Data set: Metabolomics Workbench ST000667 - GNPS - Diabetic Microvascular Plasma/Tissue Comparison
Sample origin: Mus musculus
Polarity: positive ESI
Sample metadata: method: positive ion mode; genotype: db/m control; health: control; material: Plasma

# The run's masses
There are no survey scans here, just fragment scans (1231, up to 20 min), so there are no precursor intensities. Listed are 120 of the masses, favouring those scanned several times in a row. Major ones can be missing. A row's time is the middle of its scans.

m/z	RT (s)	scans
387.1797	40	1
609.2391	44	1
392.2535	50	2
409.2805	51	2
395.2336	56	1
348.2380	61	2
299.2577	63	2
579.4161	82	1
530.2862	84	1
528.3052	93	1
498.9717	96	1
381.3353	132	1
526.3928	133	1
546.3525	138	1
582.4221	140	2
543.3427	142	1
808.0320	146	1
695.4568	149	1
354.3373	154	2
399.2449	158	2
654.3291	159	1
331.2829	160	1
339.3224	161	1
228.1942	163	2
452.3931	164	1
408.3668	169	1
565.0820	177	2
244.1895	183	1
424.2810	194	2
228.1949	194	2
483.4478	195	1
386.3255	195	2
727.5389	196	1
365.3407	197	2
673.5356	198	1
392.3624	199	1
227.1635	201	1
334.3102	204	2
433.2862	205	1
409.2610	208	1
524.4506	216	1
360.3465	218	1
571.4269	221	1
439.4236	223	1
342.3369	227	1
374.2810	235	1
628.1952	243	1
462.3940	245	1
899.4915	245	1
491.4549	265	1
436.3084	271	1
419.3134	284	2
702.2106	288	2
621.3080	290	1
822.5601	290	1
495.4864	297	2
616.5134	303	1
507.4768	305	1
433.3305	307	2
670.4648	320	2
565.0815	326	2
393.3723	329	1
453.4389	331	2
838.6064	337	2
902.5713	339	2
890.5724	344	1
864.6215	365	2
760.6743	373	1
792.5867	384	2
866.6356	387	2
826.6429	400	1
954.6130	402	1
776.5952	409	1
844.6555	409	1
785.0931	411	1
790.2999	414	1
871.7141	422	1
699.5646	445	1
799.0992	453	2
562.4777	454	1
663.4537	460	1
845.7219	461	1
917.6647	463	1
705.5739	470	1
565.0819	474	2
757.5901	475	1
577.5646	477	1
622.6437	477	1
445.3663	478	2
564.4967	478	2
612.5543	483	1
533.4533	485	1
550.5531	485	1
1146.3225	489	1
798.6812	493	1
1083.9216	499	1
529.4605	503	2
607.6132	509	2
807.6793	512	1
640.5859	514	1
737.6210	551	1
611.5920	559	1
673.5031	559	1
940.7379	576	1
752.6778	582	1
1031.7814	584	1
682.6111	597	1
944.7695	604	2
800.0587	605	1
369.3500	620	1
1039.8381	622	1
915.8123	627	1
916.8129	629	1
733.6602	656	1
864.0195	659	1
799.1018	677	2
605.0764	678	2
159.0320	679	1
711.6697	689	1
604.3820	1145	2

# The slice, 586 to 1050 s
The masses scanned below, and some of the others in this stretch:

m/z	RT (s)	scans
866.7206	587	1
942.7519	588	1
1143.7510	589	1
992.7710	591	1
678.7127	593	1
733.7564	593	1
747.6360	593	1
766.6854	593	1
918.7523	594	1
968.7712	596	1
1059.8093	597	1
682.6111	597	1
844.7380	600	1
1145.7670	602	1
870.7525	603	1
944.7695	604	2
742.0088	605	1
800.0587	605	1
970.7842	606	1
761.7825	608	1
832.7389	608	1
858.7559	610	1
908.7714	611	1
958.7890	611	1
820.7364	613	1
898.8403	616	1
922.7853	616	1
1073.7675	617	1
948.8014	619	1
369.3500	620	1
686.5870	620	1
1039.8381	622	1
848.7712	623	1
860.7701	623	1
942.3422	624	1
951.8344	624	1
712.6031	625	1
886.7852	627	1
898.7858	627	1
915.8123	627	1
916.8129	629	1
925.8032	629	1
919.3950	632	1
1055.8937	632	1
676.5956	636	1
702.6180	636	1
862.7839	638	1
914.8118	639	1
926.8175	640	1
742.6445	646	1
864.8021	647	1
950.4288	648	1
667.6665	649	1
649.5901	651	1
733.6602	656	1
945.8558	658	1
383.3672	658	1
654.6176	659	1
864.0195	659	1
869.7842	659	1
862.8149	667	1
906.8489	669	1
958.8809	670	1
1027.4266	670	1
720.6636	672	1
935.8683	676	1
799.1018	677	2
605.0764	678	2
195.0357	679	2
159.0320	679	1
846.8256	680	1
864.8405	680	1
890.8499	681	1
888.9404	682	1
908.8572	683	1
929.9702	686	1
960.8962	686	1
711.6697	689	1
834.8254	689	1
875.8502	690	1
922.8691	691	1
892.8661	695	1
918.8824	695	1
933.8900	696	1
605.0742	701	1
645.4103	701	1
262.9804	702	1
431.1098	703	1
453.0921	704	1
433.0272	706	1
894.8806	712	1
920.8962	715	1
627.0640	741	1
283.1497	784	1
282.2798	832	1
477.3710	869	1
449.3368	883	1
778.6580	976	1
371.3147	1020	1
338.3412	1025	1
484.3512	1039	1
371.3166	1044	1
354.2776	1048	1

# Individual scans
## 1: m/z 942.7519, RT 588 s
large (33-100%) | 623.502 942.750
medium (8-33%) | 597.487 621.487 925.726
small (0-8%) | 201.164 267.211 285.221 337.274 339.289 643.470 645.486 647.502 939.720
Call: triacylglycerol; TG 58:11; C61H96O6; [M+NH4]+.
Peak assignments:
- 201.164 = C15H21+
- 267.211 = C20H27+
- 285.221 = C20H29O+
- 337.274 = C21H37O3+
- 339.289 = C21H39O3+
- 597.487 = C39H65O4+
- 621.487 = C41H65O4+
- 623.502 = C41H67O4+
- 643.470 = C43H63O4+
- 645.486 = C43H65O4+
- 647.502 = C43H67O4+
- 925.726 = C61H97O6+ (NH3 lost)
- 942.750 = C61H100NO6+ precursor

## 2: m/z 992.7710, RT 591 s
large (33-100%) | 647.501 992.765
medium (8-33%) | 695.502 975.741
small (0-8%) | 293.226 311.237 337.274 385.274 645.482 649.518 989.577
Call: Lipid: TG 62:14 (C65H98O6, [M+NH4]+).
Peak assignments:
- 293.226 = C22H29+
- 311.237 = C22H31O+
- 337.274 = C21H37O3+
- 647.501 = C43H67O4+
- 649.518 = C43H69O4+
- 695.502 = C47H67O4+
- 975.741 = C65H99O6+ (NH3 lost)
- 992.765 = C65H102NO6+ precursor

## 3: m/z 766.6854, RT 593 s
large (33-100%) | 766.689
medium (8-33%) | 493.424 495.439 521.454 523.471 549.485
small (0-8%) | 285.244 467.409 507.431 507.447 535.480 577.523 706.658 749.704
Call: Ion C47H92NO6+, likely [M+NH4]+ of C47H88O6; structure open. (p = 0.98).
Peak assignments:
- 285.244 = C17H33O3+
- 467.409 = C29H55O4+
- 493.424 = C31H57O4+
- 495.439 = C31H59O4+
- 507.431 = C31H57NO4+•
- 521.454 = C33H61O4+
- 523.471 = C33H63O4+
- 549.485 = C35H65O4+
- 577.523 = C37H69O4+
- 766.689 = C47H92NO6+ precursor

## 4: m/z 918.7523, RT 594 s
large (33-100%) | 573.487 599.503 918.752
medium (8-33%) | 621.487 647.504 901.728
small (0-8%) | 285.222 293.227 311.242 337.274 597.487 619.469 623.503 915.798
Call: Lipid: TG 56:9 (C59H96O6, [M+NH4]+).
Peak assignments:
- 337.274 = C21H37O3+
- 573.487 = C37H65O4+
- 597.487 = C39H65O4+
- 599.503 = C39H67O4+
- 621.487 = C41H65O4+
- 623.503 = C41H67O4+
- 647.504 = C43H67O4+
- 901.728 = C59H97O6+ (NH3 lost)
- 918.752 = C59H100NO6+ precursor

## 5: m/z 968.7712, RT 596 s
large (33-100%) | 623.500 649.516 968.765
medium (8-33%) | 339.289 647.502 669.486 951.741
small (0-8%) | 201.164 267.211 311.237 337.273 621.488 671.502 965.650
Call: Lipid: TG 60:12 (C63H98O6, [M+NH4]+).
Peak assignments:
- 201.164 = C15H21+
- 267.211 = C20H27+
- 311.237 = C22H31O+
- 337.273 = C21H37O3+
- 339.289 = C21H39O3+
- 621.488 = C41H65O4+
- 623.500 = C41H67O4+
- 647.502 = C43H67O4+
- 649.516 = C43H69O4+
- 669.486 = C45H65O4+
- 671.502 = C45H67O4+
- 951.741 = C63H99O6+ (NH3 lost)
- 968.765 = C63H102NO6+ precursor

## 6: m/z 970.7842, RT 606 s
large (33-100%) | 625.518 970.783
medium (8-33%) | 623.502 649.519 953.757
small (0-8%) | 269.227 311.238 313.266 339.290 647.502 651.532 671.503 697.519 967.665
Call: [M+NH4]+ of TG 60:11, C63H100O6 (rule-based lipid annotation).
Peak assignments:
- 311.238 = C22H31O+
- 339.290 = C21H39O3+
- 623.502 = C41H67O4+
- 625.518 = C41H69O4+
- 647.502 = C43H67O4+
- 649.519 = C43H69O4+
- 651.532 = C43H71O4+
- 671.503 = C45H67O4+
- 697.519 = C47H69O4+
- 953.757 = C63H101O6+ (NH3 lost)
- 970.783 = C63H104NO6+ precursor

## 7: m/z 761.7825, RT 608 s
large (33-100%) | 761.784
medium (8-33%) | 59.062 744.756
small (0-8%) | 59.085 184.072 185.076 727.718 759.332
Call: Mass differences fit NH3 to 744.756. Low-mass fragments fit 59.085 C4H11+.

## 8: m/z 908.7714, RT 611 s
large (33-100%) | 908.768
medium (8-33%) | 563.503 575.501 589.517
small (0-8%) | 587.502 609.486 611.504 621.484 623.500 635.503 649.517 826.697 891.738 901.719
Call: Composition C58H102NO6+; not identified further. (p = 0.98). Class: Glycerolipids.
Peak assignments:
- 563.503 = C36H67O4+
- 575.501 = C37H67O4+
- 587.502 = C38H67O4+
- 589.517 = C38H69O4+
- 609.486 = C40H65O4+
- 611.504 = C40H67O4+
- 635.503 = C42H67O4+
- 649.517 = C43H69O4+
- 826.697 = C52H92NO6+ (C6H10 lost)
- 908.768 = C58H102NO6+ precursor

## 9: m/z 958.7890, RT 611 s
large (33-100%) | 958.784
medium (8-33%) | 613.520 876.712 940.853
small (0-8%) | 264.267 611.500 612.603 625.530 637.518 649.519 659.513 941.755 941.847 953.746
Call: The ion is best explained as C62H104NO6+.
Peak assignments:
- 264.267 = C18H34N+
- 613.520 = C40H69O4+
- 637.518 = C42H69O4+
- 649.519 = C43H69O4+
- 876.712 = C56H94NO6+ (C6H10 lost)
- 941.755 = C62H101O6+ (NH3 lost)
- 958.784 = C62H104NO6+ precursor

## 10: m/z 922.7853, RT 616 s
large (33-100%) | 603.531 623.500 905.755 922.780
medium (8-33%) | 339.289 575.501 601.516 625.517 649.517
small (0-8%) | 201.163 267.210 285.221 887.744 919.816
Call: Level 3: TG 56:7 | C59H100O6 | [M+NH4]+.
Peak assignments:
- 201.163 = C15H21+
- 267.210 = C20H27+
- 285.221 = C20H29O+
- 339.289 = C21H39O3+
- 575.501 = C37H67O4+
- 601.516 = C39H69O4+
- 623.500 = C41H67O4+
- 625.517 = C41H69O4+
- 649.517 = C43H69O4+
- 887.744 = C59H99O5+ (H2O + NH3 lost)
- 905.755 = C59H101O6+ (NH3 lost)
- 922.780 = C59H104NO6+ precursor

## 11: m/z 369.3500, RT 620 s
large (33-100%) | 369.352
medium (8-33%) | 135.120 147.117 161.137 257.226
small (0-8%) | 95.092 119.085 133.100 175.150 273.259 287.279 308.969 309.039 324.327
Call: Ion formula probably C27H45+.

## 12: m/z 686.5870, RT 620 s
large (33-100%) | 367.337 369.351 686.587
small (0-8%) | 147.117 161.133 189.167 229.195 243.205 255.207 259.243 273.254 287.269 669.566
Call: [M+NH4]+ of CE 20:6, C47H72O2 (rule-based lipid annotation).
Peak assignments:
- 161.133 = C12H17+
- 367.337 = C27H43+
- 369.351 = C27H45+
- 686.587 = C47H76NO2+ precursor

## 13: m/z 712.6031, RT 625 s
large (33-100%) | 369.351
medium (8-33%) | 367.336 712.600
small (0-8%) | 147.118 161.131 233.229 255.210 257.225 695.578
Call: Tentatively the lipid CE 22:7 (C49H74O2, [M+NH4]+). (p = 0.65).
Peak assignments:
- 367.336 = C27H43+
- 369.351 = C27H45+
- 712.600 = C49H78NO2+ precursor

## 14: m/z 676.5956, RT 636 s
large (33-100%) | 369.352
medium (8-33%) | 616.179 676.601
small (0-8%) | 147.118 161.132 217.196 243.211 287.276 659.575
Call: Tentatively the lipid CE 19:4 (C46H74O2, [M+NH4]+). (p = 0.59).
Peak assignments:
- 369.352 = C27H45+
- 659.575 = C46H75O2+ (NH3 lost)
- 676.601 = C46H78NO2+ precursor

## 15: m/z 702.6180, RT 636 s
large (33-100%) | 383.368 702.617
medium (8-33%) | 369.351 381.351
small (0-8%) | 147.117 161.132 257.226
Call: Composition C48H80NO2+; not identified further. (p = 0.98). Class: Steroids and steroid derivatives.
Peak assignments:
- 369.351 = C27H45+
- 381.351 = C28H45+
- 383.368 = C28H47+
- 702.617 = C48H80NO2+ precursor

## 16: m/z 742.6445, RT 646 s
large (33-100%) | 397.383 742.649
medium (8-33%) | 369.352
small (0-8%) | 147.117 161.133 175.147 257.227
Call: Likely SE 29:1/22:6, CCC=CCC=CCC=CCC=CCC=CCC=CCCC(=O)OC1CCC2(C)C(=CCC3C2CCC2(C)C(C(C)CCC(CC)C(C)C)CCC32)C1 or a close isomer (C51H80O2, [M+NH4]+). (p = 0.71). Class: Steroids and steroid derivatives.
Peak assignments:
- 369.352 = C27H45+
- 397.383 = C29H49+
- 742.649 = C51H84NO2+ precursor

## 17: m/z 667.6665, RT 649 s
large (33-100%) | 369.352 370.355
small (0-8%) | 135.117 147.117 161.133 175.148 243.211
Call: Tentative formulas, best first: C42H87N2O3+, score 0.13.

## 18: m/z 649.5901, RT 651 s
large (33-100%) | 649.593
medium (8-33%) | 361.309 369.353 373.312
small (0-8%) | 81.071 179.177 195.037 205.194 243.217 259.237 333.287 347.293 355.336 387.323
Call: Tentatively the lipid CE 18:2 (C45H76O2, [M+H]+). (p = 0.54).
Peak assignments:
- 81.071 = C6H9+
- 347.293 = C23H39O2+
- 355.336 = C26H43+
- 361.309 = C24H41O2+
- 369.353 = C27H45+
- 373.312 = C25H41O2+
- 649.593 = C45H77O2+ precursor

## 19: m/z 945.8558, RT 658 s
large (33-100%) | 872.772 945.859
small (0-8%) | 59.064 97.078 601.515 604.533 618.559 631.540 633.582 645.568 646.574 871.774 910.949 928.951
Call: Composition C59H113N2O6+; not identified further. Another ion of the same compound would help confirm this. (p = 0.95).
Peak assignments:
- 646.574 = C41H76NO4+
- 871.774 = C56H103O6+ (C3H10N2 lost)
- 872.772 = C55H102NO6+ (C4H11N lost)
- 945.859 = C59H113N2O6+ precursor

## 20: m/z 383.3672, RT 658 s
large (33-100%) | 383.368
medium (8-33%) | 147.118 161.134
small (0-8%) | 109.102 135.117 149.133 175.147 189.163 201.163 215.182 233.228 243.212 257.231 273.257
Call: Composition C28H47+; not identified further. (p = 1.00). Class: Steroids and steroid derivatives.
Peak assignments:
- 109.102 = C8H13+
- 135.117 = C10H15+
- 147.118 = C11H15+
- 149.133 = C11H17+
- 161.134 = C12H17+
- 175.147 = C13H19+
- 189.163 = C14H21+
- 201.163 = C15H21+
- 233.228 = C17H29+
- 243.212 = C18H27+
- 273.257 = C20H33+
- 383.368 = C28H47+ precursor

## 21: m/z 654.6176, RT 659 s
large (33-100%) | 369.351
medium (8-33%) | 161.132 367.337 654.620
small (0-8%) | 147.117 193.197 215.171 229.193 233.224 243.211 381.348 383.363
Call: Fragments are those of a cholesteryl ester. Mass fits CE 17:1, C44H76O2, as [M+NH4]+. The chain is known only by its carbons and double bonds.
Peak assignments:
- 147.117 = C11H15+
- 161.132 = C12H17+
- 243.211 = C18H27+
- 367.337 = C27H43+
- 369.351 = C27H45+
- 654.620 = C44H80NO2+ precursor

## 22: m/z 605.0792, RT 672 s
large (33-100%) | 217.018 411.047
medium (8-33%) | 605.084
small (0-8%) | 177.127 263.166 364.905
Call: Tentative formulas, best first: C18H27N2O17P2+, score 0.16.

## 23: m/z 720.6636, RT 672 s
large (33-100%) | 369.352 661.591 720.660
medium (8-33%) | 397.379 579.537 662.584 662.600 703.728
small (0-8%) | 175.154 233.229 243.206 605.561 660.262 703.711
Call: Ion formula probably C49H86NO2+. (p = 0.87). Class: Steroids and steroid derivatives.
Peak assignments:
- 369.352 = C27H45+
- 579.537 = C40H69NO+•
- 661.591 = C46H77O2+ (C3H9N lost)
- 662.584 = C45H76NO2+ (C4H10 lost)
- 720.660 = C49H86NO2+ precursor

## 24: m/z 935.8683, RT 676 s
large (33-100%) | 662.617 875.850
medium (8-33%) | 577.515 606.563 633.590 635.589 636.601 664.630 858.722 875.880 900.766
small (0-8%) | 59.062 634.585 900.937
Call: Ion formula probably C58H115N2O6+. Another ion of the same compound would help confirm this. (p = 0.76).
Peak assignments:
- 577.515 = C32H69N2O6+
- 875.850 = C56H111N2O4+ (C2H4O2 lost)

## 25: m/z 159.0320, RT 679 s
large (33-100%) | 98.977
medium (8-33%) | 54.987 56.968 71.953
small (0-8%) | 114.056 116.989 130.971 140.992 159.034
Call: Likely inorganic or metal-containing ion. (p = 0.80)

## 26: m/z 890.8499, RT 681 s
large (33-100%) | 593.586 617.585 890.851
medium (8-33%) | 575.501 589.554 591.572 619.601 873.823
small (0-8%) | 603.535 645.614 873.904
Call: Ion formula probably C57H112NO5+.
Peak assignments:
- 589.554 = C39H73O3+
- 591.572 = C39H75O3+
- 593.586 = C39H77O3+
- 617.585 = C41H77O3+
- 619.601 = C41H79O3+
- 873.823 = C57H109O5+ (NH3 lost)
- 890.851 = C57H112NO5+ precursor

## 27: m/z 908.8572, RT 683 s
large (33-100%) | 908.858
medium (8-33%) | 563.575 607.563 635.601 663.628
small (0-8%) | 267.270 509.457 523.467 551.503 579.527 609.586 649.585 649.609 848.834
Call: Tentative: TG 54:0 (C57H110O6, [M+NH4]+).
Peak assignments:
- 267.270 = C18H35O+
- 551.503 = C35H67O4+
- 607.563 = C39H75O4+
- 635.601 = C41H79O4+
- 663.628 = C43H83O4+
- 908.858 = C57H114NO6+ precursor

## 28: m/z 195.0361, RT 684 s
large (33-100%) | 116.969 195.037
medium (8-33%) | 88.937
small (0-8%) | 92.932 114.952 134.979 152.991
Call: Likely inorganic or metal-containing ion. (p = 0.80)

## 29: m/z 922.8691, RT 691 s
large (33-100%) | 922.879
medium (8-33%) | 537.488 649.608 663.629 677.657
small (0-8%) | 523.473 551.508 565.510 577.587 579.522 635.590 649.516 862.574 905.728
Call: Ion formula probably C58H114NO6+. The selected precursor is its M+2 isotope peak.

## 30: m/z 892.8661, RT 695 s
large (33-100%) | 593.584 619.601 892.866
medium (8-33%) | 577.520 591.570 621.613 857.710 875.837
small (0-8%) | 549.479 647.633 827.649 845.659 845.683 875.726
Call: Ion formula probably C57H114NO5+.
Peak assignments:
- 591.570 = C39H75O3+
- 593.584 = C39H77O3+
- 619.601 = C41H79O3+
- 647.633 = C43H83O3+
- 892.866 = C57H114NO5+ precursor

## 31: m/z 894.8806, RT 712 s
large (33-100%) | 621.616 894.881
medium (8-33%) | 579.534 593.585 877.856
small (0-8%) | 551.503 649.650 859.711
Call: Ion formula probably C57H116NO5+.
Peak assignments:
- 593.585 = C39H77O3+
- 621.616 = C41H81O3+
- 877.856 = C57H113O5+ (NH3 lost)
- 894.881 = C57H116NO5+ precursor

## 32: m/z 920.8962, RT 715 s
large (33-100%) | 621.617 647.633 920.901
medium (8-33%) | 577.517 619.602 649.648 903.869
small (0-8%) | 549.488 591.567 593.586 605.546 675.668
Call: Ion formula probably C59H118NO5+.
Peak assignments:
- 593.586 = C39H77O3+
- 619.602 = C41H79O3+
- 621.617 = C41H81O3+
- 647.633 = C43H83O3+
- 649.648 = C43H85O3+
- 675.668 = C45H87O3+
- 920.901 = C59H118NO5+ precursor

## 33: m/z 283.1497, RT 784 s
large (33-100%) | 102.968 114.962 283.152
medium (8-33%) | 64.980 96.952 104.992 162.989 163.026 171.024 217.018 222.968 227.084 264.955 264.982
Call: Ion C12H28O3PS+, likely [M+H]+ of C12H27O3PS; structure open.

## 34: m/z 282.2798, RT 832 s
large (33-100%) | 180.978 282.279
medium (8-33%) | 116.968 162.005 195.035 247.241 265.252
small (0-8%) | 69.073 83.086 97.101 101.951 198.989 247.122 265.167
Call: Low-mass fragments fit 97.101 C7H13+, 83.086 C6H11+.

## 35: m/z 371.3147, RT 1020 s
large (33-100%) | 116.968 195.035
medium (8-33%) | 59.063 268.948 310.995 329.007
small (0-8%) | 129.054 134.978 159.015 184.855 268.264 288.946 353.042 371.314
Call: Ion formula probably C22H43O4+. This spectrum alone may not be enough to confirm it. Some main peaks are unassigned, so the spectrum may be mixed.

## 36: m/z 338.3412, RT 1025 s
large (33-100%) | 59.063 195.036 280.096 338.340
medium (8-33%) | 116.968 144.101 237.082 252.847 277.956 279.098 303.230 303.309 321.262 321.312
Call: Ion formula probably C22H44NO+. This spectrum alone may not be enough to confirm it. Some main peaks are unassigned, so the spectrum may be mixed.

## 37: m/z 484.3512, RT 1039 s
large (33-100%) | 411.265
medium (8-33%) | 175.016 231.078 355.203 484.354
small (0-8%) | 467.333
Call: Tentative formulas, best first: C27H51NO4P+, score 0.67. If right, neutral C27H50NO4P, [M+H]+. If C27H51NO4P+: fragments: 411.265 C23H40O4P+, 355.203 C19H32O4P+, 231.078 C10H16O4P+, 175.016 C6H8O4P+.

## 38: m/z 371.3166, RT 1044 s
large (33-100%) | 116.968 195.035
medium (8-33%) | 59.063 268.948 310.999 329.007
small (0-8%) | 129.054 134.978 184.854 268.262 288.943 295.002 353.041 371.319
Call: Ion formula probably C22H43O4+. This spectrum alone may not be enough to confirm it. Some main peaks are unassigned, so the spectrum may be mixed.

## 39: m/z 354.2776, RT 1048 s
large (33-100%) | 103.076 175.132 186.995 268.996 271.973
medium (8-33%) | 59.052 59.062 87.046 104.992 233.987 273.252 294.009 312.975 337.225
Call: Low-mass fragments fit 103.076 C5H11O2+.

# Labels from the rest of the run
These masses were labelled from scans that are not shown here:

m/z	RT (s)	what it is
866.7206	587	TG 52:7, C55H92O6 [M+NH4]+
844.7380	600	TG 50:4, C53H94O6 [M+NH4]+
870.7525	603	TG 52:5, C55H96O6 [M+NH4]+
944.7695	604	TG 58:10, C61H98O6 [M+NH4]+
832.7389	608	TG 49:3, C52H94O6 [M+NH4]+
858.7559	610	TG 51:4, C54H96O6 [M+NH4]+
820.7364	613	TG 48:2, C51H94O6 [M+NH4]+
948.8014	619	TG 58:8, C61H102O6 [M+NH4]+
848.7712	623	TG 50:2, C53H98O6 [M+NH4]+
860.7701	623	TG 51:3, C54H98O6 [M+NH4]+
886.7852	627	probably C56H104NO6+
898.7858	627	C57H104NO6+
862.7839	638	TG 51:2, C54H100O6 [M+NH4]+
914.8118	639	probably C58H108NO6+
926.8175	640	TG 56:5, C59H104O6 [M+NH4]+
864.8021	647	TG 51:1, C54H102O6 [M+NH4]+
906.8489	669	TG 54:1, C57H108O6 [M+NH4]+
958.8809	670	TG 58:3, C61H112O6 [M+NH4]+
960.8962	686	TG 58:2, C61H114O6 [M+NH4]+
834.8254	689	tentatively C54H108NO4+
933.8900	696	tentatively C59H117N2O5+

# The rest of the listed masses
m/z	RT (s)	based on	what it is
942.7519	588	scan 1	TG 58:11, C61H96O6 [M+NH4]+
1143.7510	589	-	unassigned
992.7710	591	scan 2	TG 62:14, C65H98O6 [M+NH4]+
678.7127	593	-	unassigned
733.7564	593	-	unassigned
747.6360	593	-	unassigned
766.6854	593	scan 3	probably C47H88O6 [M+NH4]+
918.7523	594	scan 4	TG 56:9, C59H96O6 [M+NH4]+
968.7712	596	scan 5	TG 60:12, C63H98O6 [M+NH4]+
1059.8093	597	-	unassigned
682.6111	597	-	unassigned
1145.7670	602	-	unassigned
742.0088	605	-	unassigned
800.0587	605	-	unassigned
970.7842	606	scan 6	TG 60:11, C63H100O6 [M+NH4]+
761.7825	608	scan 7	unassigned
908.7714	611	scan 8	C58H102NO6+
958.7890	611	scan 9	C62H104NO6+
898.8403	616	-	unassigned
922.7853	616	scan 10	TG 56:7, C59H100O6 [M+NH4]+
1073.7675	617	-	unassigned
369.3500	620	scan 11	tentatively C27H45+
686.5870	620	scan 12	CE 20:6, C47H72O2 [M+NH4]+
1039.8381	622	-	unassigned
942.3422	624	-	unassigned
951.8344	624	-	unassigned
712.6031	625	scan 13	tentatively CE 22:7, C49H74O2 [M+NH4]+
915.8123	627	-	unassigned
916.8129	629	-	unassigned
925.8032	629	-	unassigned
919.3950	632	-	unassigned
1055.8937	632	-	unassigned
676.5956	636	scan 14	tentatively CE 19:4, C46H74O2 [M+NH4]+
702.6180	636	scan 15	C48H80NO2+
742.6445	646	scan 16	likely SE 29:1/22:6 or an isomer, C51H80O2 [M+NH4]+
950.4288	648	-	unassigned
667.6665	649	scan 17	unassigned
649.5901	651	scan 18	tentatively CE 18:2, C45H76O2 [M+H]+
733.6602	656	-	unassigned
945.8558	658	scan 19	probably C59H113N2O6+
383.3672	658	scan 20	C28H47+
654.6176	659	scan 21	CE 17:1, C44H76O2 [M+NH4]+
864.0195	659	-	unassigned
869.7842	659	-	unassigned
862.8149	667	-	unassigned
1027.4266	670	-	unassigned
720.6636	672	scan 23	tentatively C49H86NO2+
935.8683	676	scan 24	tentatively C58H115N2O6+
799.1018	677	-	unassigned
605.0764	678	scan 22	unassigned
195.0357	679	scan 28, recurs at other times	probably an inorganic or metal-containing ion (perhaps background, or a peak's tail)
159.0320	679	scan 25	probably an inorganic or metal-containing ion
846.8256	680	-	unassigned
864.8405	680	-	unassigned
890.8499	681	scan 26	tentatively C57H112NO5+
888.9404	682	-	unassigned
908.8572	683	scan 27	tentatively TG 54:0 or an isomer, C57H110O6 [M+NH4]+
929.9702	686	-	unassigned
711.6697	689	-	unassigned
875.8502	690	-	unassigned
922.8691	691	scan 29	perhaps an isotope peak of C58H114NO6+
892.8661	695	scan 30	tentatively C57H114NO5+
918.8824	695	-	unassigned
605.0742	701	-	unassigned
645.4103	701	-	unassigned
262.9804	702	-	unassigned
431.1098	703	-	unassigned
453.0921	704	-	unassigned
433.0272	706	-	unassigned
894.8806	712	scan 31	tentatively C57H116NO5+
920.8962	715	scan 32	tentatively C59H118NO5+
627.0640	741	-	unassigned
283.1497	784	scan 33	probably C12H27O3PS [M+H]+
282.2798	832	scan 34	unassigned
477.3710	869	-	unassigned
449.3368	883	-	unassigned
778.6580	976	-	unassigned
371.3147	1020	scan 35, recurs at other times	tentatively C22H43O4+ (the spectrum may be mixed) (perhaps background, or a peak's tail)
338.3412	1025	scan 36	tentatively C22H44NO+ (the spectrum may be mixed)
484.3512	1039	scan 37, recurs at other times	unassigned (perhaps background, or a peak's tail)
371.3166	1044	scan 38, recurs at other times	tentatively C22H43O4+ (the spectrum may be mixed) (perhaps background, or a peak's tail)
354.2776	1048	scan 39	unassigned